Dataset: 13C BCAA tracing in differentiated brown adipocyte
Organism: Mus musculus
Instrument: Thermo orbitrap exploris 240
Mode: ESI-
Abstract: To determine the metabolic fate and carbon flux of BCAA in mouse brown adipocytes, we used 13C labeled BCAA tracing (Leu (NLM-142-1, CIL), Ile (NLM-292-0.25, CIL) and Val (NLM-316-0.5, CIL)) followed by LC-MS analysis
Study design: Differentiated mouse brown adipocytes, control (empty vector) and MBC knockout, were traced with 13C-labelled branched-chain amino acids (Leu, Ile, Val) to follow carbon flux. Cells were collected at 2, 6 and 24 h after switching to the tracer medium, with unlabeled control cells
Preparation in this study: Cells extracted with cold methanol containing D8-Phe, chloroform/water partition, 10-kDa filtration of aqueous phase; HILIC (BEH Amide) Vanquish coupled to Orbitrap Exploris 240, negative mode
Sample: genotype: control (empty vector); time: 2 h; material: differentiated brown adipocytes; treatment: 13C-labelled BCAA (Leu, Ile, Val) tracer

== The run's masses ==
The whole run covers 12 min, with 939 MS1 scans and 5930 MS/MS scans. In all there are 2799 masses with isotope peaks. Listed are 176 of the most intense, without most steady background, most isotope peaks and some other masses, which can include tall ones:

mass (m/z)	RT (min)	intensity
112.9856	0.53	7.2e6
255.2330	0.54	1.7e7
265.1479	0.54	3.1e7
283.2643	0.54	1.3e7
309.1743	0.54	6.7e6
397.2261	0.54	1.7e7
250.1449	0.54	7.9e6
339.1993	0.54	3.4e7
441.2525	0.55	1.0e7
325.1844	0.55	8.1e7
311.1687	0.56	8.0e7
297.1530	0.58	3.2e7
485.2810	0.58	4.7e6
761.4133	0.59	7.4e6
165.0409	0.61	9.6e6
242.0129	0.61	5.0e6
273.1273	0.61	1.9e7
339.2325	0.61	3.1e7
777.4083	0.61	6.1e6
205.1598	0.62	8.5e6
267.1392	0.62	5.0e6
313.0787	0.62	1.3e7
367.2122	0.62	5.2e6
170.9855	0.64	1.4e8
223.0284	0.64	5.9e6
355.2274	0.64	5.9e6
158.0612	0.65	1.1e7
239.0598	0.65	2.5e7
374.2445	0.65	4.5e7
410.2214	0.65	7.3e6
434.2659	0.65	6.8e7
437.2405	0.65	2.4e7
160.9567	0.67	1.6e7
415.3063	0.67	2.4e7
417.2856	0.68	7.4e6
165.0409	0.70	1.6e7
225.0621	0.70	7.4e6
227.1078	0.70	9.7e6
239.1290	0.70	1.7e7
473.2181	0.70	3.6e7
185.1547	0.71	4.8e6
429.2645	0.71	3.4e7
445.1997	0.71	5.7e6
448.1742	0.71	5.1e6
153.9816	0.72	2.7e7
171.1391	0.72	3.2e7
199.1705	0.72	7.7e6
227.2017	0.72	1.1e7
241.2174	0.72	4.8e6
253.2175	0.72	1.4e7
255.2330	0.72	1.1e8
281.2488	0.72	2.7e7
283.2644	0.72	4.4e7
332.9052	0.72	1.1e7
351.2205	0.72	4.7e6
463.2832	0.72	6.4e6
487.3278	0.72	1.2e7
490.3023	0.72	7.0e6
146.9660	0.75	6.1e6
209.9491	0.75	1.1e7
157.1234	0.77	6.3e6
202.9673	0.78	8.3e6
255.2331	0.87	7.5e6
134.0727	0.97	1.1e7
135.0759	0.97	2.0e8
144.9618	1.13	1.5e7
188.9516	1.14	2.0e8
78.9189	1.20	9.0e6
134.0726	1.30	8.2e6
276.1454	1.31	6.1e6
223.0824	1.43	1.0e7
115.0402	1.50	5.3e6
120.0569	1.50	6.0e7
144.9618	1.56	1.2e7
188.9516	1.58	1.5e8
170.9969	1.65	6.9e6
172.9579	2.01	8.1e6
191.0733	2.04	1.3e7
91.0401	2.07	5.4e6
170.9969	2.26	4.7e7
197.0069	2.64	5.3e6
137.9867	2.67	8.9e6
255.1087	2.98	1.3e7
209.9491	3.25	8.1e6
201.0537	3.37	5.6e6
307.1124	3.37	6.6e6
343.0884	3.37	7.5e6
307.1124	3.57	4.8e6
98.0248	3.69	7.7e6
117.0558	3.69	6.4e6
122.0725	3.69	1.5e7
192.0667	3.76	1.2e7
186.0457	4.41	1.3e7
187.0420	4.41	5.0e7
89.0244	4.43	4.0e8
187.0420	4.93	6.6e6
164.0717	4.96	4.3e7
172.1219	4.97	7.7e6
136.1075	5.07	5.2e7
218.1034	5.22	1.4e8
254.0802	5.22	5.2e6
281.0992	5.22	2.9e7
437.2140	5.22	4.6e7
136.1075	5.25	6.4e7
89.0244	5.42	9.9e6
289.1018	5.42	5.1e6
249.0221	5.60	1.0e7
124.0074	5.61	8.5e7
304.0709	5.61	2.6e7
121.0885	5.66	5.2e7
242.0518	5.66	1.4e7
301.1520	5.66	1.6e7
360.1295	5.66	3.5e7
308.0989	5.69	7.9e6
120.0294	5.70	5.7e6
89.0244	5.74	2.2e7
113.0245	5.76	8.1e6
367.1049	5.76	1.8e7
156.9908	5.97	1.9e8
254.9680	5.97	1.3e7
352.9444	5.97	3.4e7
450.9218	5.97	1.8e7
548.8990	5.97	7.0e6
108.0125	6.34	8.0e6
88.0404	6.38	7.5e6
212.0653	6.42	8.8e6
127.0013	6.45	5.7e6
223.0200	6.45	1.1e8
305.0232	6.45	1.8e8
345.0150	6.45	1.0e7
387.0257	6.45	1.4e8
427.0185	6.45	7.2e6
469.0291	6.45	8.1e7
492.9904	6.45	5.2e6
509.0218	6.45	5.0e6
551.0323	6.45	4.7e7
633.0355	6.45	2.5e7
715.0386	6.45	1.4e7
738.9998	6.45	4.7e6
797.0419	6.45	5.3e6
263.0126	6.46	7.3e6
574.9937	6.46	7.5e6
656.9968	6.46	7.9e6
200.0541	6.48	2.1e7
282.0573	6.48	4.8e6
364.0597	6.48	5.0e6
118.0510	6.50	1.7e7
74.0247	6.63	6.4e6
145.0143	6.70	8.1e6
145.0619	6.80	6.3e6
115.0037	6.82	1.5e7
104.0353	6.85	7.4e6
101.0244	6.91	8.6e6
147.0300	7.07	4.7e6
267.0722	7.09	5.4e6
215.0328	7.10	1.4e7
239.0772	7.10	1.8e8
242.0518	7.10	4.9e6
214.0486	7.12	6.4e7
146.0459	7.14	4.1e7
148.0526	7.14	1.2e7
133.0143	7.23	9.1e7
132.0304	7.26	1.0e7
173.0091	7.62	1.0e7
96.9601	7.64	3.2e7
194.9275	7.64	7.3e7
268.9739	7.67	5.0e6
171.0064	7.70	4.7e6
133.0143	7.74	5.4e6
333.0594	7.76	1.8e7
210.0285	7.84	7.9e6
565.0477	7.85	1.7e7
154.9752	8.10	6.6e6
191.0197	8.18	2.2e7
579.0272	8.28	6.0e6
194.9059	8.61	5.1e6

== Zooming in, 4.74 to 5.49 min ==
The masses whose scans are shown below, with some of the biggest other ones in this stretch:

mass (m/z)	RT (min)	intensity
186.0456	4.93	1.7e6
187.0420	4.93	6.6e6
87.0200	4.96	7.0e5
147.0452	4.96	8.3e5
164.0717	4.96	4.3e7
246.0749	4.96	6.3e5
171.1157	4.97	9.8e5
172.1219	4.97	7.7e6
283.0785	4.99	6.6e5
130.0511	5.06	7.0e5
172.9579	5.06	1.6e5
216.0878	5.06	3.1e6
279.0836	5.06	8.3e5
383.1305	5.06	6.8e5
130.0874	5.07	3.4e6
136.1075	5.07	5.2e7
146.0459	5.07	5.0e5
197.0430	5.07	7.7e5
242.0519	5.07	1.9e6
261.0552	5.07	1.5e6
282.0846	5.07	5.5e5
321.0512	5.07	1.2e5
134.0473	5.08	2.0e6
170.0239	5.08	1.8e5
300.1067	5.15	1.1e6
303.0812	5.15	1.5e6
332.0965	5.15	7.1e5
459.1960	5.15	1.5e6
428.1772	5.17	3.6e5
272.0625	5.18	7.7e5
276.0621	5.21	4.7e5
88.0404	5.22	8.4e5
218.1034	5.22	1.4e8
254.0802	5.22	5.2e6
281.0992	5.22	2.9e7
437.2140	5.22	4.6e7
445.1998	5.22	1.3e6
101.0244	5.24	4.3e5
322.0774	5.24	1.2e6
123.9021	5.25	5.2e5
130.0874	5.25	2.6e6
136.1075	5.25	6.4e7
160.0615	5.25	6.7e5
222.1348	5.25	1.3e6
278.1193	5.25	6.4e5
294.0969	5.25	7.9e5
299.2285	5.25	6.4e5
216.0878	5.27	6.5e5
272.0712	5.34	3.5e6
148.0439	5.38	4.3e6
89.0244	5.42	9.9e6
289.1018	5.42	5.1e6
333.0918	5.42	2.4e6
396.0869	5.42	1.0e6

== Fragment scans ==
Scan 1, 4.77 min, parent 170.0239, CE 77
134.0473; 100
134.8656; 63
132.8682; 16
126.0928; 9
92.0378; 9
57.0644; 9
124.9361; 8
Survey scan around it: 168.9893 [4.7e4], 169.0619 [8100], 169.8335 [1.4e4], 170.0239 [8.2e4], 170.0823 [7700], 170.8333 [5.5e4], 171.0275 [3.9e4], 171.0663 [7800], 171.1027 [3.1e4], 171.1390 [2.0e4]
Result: Losses from the precursor: HCl to 134.0473. Small ions: 134.0473 C5H4N5-. Possible markers: 134.0473 (deprotonated adenine).

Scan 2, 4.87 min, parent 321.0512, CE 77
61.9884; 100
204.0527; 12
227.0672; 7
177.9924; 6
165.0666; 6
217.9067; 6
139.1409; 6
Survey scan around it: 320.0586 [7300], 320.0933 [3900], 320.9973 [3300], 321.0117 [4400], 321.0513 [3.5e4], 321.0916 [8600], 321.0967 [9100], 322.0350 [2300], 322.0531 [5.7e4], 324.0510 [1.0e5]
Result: Small ions: 165.0666 C8H9N2O2-.

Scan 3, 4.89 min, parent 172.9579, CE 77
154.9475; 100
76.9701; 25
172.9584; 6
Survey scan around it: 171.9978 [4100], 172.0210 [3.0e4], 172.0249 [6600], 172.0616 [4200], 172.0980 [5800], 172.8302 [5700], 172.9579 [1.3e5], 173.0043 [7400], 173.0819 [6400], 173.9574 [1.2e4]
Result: Reads as inorganic or metal-containing ion. Confidence 0.65.

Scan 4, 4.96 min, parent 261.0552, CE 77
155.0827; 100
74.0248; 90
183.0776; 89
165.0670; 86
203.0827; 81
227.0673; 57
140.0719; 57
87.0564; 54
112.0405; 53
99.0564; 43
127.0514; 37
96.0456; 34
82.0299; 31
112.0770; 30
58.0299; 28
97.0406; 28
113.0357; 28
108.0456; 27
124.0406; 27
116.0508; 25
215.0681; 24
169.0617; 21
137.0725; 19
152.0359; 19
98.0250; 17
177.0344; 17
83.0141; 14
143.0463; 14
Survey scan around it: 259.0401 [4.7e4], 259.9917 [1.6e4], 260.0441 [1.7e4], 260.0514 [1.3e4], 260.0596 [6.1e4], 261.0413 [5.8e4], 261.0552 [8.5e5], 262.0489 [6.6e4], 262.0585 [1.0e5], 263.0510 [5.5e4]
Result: Likely formula C9H14N2O5S ([M-H]-, ion C9H13N2O5S-). Confidence 0.98. Class: Carboxylic acids and derivatives.
Peak formulas, by exact mass:
- 58.0299 C2H4NO-
- 74.0248 C2H4NO2-
- 82.0299 C4H4NO-
- 83.0141 C4H3O2-
- 87.0564 C3H7N2O-
- 96.0456 C5H6NO-
- 97.0406 C4H5N2O-
- 98.0250 C4H4NO2-
- 99.0564 C4H7N2O-
- 108.0456 C6H6NO-
- 112.0405 C5H6NO2-
- 112.0770 C6H10NO-
- 113.0357 C4H5N2O2-
- 116.0508 C8H6N-
- 124.0406 C6H6NO2-
- 127.0514 C5H7N2O2-
- 137.0725 C7H9N2O-
- 140.0719 C7H10NO2-
- 143.0463 C5H7N2O3-
- 152.0359 C7H6NO3-
- 155.0827 C7H11N2O2-
- 165.0670 C8H9N2O2- (CH4O3S lost)
- 169.0617 C7H9N2O3- (C2H4O2S lost)
- 177.0344 C5H9N2O3S- (C4H4O2 lost)
- 183.0776 C8H11N2O3- (CH2O2S lost)
- 215.0681 C8H11N2O5- (CH2S lost)
- 227.0673 C9H11N2O5- (H2S lost)
Chance of each structure for C9H14N2O5S [M-H]-:
- O=CCCC(=O)NC(CS)C(=O)NCC(=O)O (in silico): 0.18
- something else: 0.82

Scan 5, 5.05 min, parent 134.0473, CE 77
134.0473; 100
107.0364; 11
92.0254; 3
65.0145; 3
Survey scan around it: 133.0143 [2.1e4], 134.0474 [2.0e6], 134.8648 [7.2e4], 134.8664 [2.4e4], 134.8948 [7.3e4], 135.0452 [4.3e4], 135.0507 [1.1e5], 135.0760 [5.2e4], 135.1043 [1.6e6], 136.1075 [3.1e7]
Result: C5H5N5, seen as [M-H]-; assigned to Adenine, Nc1nc[nH]c2ncnc1-2. Confidence 0.95.
Peak formulas, by exact mass:
- 65.0145 C3HN2- (C2H3N3 lost)
- 92.0254 C4H2N3- (CH2N2 lost)
- 107.0364 C4H3N4- (HCN lost)
- 134.0473 C5H4N5- (precursor)
Chance of each structure for C5H5N5 [M-H]-:
- Adenine, Nc1nc[nH]c2ncnc1-2: 0.95
- something else: 0.05

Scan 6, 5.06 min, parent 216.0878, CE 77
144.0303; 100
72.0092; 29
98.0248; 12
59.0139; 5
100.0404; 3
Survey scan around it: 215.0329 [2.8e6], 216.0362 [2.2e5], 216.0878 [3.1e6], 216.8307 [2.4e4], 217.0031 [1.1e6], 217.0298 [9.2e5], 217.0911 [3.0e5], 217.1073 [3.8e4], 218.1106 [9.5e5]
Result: Likely formula C9H15NO5 ([M-H]-, ion C9H14NO5-). Confidence 0.99.
Peak formulas, by exact mass:
- 59.0139 C2H3O2-
- 72.0092 C2H2NO2-
- 98.0248 C4H4NO2-
- 144.0303 C5H6NO4- (C4H8O lost)

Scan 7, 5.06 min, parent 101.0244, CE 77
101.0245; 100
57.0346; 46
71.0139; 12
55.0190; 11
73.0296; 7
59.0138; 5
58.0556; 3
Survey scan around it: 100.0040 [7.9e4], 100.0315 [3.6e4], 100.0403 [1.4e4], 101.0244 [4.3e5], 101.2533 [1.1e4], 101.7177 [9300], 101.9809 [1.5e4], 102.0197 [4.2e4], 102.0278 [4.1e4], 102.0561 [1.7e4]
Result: The ion is C4H5O3-. Confidence 1.00.
Peak formulas, by exact mass:
- 55.0190 C3H3O- (CH2O2 lost)
- 57.0346 C3H5O- (CO2 lost)
- 59.0138 C2H3O2- (C2H2O lost)
- 71.0139 C3H3O2- (CH2O lost)
- 73.0296 C3H5O2- (CO lost)
- 101.0245 C4H5O3- (precursor)

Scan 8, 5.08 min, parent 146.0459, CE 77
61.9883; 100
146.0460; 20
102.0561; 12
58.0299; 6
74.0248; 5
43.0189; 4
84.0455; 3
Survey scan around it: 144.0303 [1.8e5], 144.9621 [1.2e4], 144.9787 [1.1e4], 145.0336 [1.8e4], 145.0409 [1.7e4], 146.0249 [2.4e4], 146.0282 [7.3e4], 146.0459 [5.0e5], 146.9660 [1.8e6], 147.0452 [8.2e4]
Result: The ion is C5H8NO4-. May be an in-source fragment. Confidence 1.00.
Peak formulas, by exact mass:
- 43.0189 C2H3O-
- 58.0299 C2H4NO- (C3H4O3 lost)
- 74.0248 C2H4NO2- (C3H4O2 lost)
- 102.0561 C4H8NO2- (CO2 lost)
- 146.0460 C5H8NO4- (precursor)

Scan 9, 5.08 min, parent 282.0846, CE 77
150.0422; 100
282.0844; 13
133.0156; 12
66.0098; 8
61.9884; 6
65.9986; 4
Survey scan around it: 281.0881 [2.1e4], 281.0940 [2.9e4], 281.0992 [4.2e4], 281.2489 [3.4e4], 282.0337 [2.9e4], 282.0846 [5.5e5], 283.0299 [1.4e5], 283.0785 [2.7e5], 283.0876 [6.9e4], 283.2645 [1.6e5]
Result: Level 2: Guanosine | C10H13N5O5 | [M-H]- | Nc1nc(=O)c2ncn(C3OC(CO)C(O)C3O)c2[nH]1. Belongs to Purine nucleosides.
Peak formulas, by exact mass:
- 150.0422 C5H4N5O- (*n1cnc2c(=O)nc(N)[nH]c21)
- 282.0844 C10H12N5O5- (precursor)

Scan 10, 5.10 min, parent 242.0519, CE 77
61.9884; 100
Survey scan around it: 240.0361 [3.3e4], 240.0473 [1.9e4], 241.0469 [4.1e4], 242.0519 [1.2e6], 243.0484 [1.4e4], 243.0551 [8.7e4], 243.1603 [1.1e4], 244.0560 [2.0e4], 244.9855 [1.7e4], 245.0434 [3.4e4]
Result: Tentative composition C6H12NO9-. Confidence 0.54.

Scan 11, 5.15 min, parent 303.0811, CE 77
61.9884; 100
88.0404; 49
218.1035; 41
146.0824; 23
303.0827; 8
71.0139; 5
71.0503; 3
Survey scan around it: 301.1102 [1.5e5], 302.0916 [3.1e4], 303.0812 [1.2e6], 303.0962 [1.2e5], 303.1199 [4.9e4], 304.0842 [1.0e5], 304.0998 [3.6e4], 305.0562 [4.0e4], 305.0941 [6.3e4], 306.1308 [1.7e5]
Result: The ion is C9H16N2NaO8-. This ion alone may not settle the call. Confidence 0.94.
Peak formulas, by exact mass:
- 71.0139 C3H3O2-
- 88.0404 C3H6NO2-
- 146.0824 C6H12NO3-
- 303.0827 C9H16N2NaO8- (precursor)

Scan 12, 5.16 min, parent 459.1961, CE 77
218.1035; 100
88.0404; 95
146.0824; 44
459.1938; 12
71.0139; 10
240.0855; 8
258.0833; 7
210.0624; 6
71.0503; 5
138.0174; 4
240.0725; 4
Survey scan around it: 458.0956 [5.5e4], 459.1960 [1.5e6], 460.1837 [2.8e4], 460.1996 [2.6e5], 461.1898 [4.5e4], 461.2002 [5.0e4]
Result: The ion is C18H32N2NaO10-. This ion alone may not settle the call. Confidence 0.98.
Peak formulas, by exact mass:
- 71.0139 C3H3O2-
- 71.0503 C4H7O-
- 88.0404 C3H6NO2-
- 138.0174 C4H5NNaO3-
- 146.0824 C6H12NO3-
- 210.0624 C6H12NO7-
- 218.1035 C9H16NO5-
- 240.0855 C9H15NNaO5-
- 258.0833 C7H16NO9-
- 459.1938 C18H32N2NaO10- (precursor)

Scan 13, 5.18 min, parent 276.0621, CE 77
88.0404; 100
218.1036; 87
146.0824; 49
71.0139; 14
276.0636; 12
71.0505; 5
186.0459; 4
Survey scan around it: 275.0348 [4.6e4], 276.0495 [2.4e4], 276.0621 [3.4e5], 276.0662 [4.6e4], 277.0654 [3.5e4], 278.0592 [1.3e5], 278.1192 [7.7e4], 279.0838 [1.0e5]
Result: The ion is C9H16ClNNaO5-. This ion alone may not settle the call. Confidence 0.98.
Peak formulas, by exact mass:
- 71.0139 C3H3O2-
- 71.0505 C4H7O-
- 88.0404 C3H6NO2-
- 146.0824 C6H12NO3-
- 218.1036 C9H16NO5- (ClNa lost)
- 276.0636 C9H16ClNNaO5- (precursor)

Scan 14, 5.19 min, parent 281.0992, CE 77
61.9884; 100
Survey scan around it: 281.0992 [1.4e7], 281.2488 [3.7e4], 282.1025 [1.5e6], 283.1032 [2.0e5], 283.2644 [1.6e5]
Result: The ion is C9H17N2O8-. Confidence 0.96.

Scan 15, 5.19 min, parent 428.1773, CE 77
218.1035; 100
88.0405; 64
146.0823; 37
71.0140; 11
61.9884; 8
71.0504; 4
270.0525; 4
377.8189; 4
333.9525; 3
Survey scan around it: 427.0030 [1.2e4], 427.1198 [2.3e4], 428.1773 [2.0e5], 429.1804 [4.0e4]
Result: Tentative composition C16H30NO12-. Confidence 0.84.
Peak formulas, by exact mass:
- 71.0140 C3H3O2-
- 88.0405 C3H6NO2-
- 146.0823 C6H12NO3-
- 218.1035 C9H16NO5-

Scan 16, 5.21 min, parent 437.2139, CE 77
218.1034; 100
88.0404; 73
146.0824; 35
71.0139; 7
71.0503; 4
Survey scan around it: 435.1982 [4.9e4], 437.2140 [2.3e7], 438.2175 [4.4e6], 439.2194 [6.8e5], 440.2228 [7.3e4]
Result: The ion is C18H33N2O10-. Confidence 1.00. Class: Organooxygen compounds.
Peak formulas, by exact mass:
- 71.0139 C3H3O2-
- 88.0404 C3H6NO2-
- 146.0824 C6H12NO3-
- 218.1034 C9H16NO5-

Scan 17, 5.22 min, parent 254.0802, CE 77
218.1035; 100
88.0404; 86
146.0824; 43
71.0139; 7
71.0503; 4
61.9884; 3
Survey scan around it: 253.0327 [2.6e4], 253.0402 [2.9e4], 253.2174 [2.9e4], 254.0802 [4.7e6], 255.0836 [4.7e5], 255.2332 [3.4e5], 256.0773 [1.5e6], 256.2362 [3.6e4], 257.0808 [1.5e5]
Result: C9H17NO5, seen as [M+Cl]-; assigned to pantothenic acid, CC(C)(CO)C(O)C(=O)NCCC(=O)O. Confidence 0.97. Class: Organooxygen compounds.
Peak formulas, by exact mass:
- 71.0139 C3H3O2-
- 88.0404 C3H6NO2-
- 146.0824 C6H12NO3- (*NC(=O)C(O)C(C)(C)CO)
- 218.1035 C9H16NO5- (HCl lost)
Chance of each structure for C9H17NO5 [M+Cl]-:
- pantothenic acid, CC(C)(CO)C(O)C(=O)NCCC(=O)O: 0.97
- something else: 0.03

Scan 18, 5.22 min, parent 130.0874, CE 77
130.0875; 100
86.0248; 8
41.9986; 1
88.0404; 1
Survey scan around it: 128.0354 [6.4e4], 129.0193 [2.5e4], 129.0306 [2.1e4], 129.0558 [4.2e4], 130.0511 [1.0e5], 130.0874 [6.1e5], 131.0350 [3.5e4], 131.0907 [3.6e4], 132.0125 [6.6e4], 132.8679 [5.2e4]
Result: Likely formula C6H13NO2 ([M-H]-, ion C6H12NO2-). Confidence 0.99. Class: Carboxylic acids and derivatives.
Peak formulas, by exact mass:
- 41.9986 CNO- (C5H12O lost)
- 86.0248 C3H4NO2- (C3H8 lost)
- 88.0404 C3H6NO2- (C3H6 lost)
- 130.0875 C6H12NO2- (precursor)

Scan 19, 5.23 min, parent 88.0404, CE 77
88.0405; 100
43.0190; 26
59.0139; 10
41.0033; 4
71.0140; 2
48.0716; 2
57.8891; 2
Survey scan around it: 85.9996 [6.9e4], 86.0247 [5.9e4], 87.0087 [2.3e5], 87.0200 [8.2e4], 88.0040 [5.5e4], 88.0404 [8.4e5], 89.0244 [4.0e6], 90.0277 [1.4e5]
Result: Comes out with scan 17, whose fragments include this mass, so it may be a piece formed before the scan. From this scan alone: The ion is C3H6NO2-. Confidence 1.00.
Peak formulas, by exact mass:
- 41.0033 C2HO- (CH5NO lost)
- 43.0190 C2H3O- (CH3NO lost)
- 59.0139 C2H3O2- (CH3N lost)
- 71.0140 C3H3O2- (NH3 lost)
- 88.0405 C3H6NO2- (precursor)

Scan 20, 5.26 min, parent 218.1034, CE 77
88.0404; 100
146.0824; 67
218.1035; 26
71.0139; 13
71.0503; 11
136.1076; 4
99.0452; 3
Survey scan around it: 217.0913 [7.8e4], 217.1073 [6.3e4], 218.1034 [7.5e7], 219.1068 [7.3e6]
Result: Comes out with scan 17, and the two masses fit one molecule, C9H17NO5, as [M+Cl]- there and [M-H]- here. Level 2: pantothenic acid | C9H17NO5 | [M-H]- | CC(C)(CO)C(O)C(=O)NCCC(=O)O. Compound class: Organic oxygen compounds / Organooxygen compounds.
Peak formulas, by exact mass:
- 71.0139 C3H3O2-
- 71.0503 C4H7O- (*C(C)(C)CO)
- 88.0404 C3H6NO2-
- 99.0452 C5H7O2-
- 146.0824 C6H12NO3- (*NC(=O)C(O)C(C)(C)CO)
- 218.1035 C9H16NO5- (precursor)

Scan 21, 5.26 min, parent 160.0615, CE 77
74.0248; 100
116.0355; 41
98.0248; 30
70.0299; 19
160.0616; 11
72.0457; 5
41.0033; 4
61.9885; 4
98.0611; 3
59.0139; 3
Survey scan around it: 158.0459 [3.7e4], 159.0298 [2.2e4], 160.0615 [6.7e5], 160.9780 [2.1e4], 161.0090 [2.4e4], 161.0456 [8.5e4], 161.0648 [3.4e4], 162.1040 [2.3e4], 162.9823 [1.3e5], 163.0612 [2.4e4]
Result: Level 2: C6H11NO4 | [M-H]- | CC(=O)NC(C(=O)O)C(C)O.
Peak formulas, by exact mass:
- 41.0033 C2HO-
- 70.0299 C3H4NO- (C3H6O3 lost)
- 72.0457 C3H6NO- (C3H4O3 lost)
- 74.0248 C2H4NO2- glycinate
- 98.0248 C4H4NO2- (C2H6O2 lost)
- 116.0355 C4H6NO3- (C2H4O lost)
- 160.0616 C6H10NO4- (precursor)

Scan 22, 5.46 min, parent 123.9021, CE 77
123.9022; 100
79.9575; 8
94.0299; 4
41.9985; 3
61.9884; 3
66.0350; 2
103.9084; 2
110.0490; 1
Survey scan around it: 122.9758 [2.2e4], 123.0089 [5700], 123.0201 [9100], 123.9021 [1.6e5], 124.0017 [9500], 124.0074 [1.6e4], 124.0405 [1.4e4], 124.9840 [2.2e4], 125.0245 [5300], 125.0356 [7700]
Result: Reads as inorganic or metal-containing ion. A better scan would help confirm this. Confidence 0.78.

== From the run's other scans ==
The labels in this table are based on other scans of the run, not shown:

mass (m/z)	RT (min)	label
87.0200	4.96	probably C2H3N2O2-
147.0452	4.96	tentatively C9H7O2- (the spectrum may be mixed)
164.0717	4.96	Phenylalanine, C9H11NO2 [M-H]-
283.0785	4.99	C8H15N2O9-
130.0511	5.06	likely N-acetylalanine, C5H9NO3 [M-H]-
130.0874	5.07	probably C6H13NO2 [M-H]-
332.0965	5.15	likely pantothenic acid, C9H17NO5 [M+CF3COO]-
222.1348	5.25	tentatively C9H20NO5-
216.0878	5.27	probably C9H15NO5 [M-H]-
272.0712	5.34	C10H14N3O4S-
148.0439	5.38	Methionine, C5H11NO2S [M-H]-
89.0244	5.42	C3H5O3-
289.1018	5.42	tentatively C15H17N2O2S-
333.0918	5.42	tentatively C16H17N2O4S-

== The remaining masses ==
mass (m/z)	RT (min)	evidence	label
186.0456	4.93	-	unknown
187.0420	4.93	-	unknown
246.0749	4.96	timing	probably [M-H+CH3COONa]- of the molecule that gives 164.0717 (Phenylalanine)
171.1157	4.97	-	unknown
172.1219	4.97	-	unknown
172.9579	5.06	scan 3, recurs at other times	probably an inorganic or metal-containing ion (perhaps background, or a peak's tail)
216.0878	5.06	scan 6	probably C9H15NO5 [M-H]-
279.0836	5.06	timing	probably [M+NO3]- of the molecule that gives 216.0878 (C9H15NO5)
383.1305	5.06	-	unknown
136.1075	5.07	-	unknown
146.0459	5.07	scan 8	C5H8NO4-
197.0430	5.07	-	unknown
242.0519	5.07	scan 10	tentatively C6H12NO9-
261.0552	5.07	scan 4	probably C9H14N2O5S [M-H]-
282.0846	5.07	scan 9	putatively Guanosine, C10H13N5O5 [M-H]-
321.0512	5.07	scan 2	unknown
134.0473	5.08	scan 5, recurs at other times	Adenine, C5H5N5 [M-H]- (perhaps background, or a peak's tail)
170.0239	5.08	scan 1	unknown
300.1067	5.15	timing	probably [M-H+CH3COONa]- of the molecule that gives 332.0965 (likely pantothenic acid)
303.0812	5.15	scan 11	probably C9H16N2NaO8-
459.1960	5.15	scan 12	probably C18H32N2NaO10-
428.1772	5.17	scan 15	tentatively C16H30NO12-
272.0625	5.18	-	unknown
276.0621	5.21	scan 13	probably C9H16ClNNaO5-
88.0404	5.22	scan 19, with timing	C3H6NO2-, probably an in-source fragment of the molecule that gives 218.1034 (putatively pantothenic acid)
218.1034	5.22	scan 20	putatively pantothenic acid, C9H17NO5 [M-H]-
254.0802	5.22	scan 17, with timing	probably [M+Cl]- of the molecule that gives 218.1034 (putatively pantothenic acid)
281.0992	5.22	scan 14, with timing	probably [M+NO3]- of the molecule that gives 218.1034 (putatively pantothenic acid)
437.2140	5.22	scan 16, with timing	probably [2M-H]- of the molecule that gives 218.1034 (putatively pantothenic acid)
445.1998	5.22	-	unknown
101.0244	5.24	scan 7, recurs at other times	C4H5O3- (perhaps background, or a peak's tail)
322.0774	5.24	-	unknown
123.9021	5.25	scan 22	probably an inorganic or metal-containing ion
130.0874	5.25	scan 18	probably C6H13NO2 [M-H]-
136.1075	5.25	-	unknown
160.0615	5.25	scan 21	putatively CC(=O)NC(C(=O)O)C(C)O, C6H11NO4 [M-H]-
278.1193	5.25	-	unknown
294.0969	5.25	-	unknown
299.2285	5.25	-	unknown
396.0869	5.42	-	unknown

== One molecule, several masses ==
- At 4.96 min, 2 masses probably come from one molecule, Phenylalanine (C9H11NO2): 164.0717 [M-H]- and 246.0749 [M-H+CH3COONa]-.
- At 5.06 min, 2 masses probably come from one molecule, C9H15NO5: 216.0878 [M-H]- and 279.0836 [M+NO3]-.
- At 5.15 min, 2 masses probably come from one molecule, likely pantothenic acid (C9H17NO5): 332.0965 [M+CF3COO]- and 300.1067 [M-H+CH3COONa]-.
- At 5.22 min, 5 masses probably come from one molecule, putatively pantothenic acid (C9H17NO5): 218.1034 [M-H]-, 254.0802 [M+Cl]-, 281.0992 [M+NO3]-, 437.2140 [2M-H]- and 88.0404 fragment.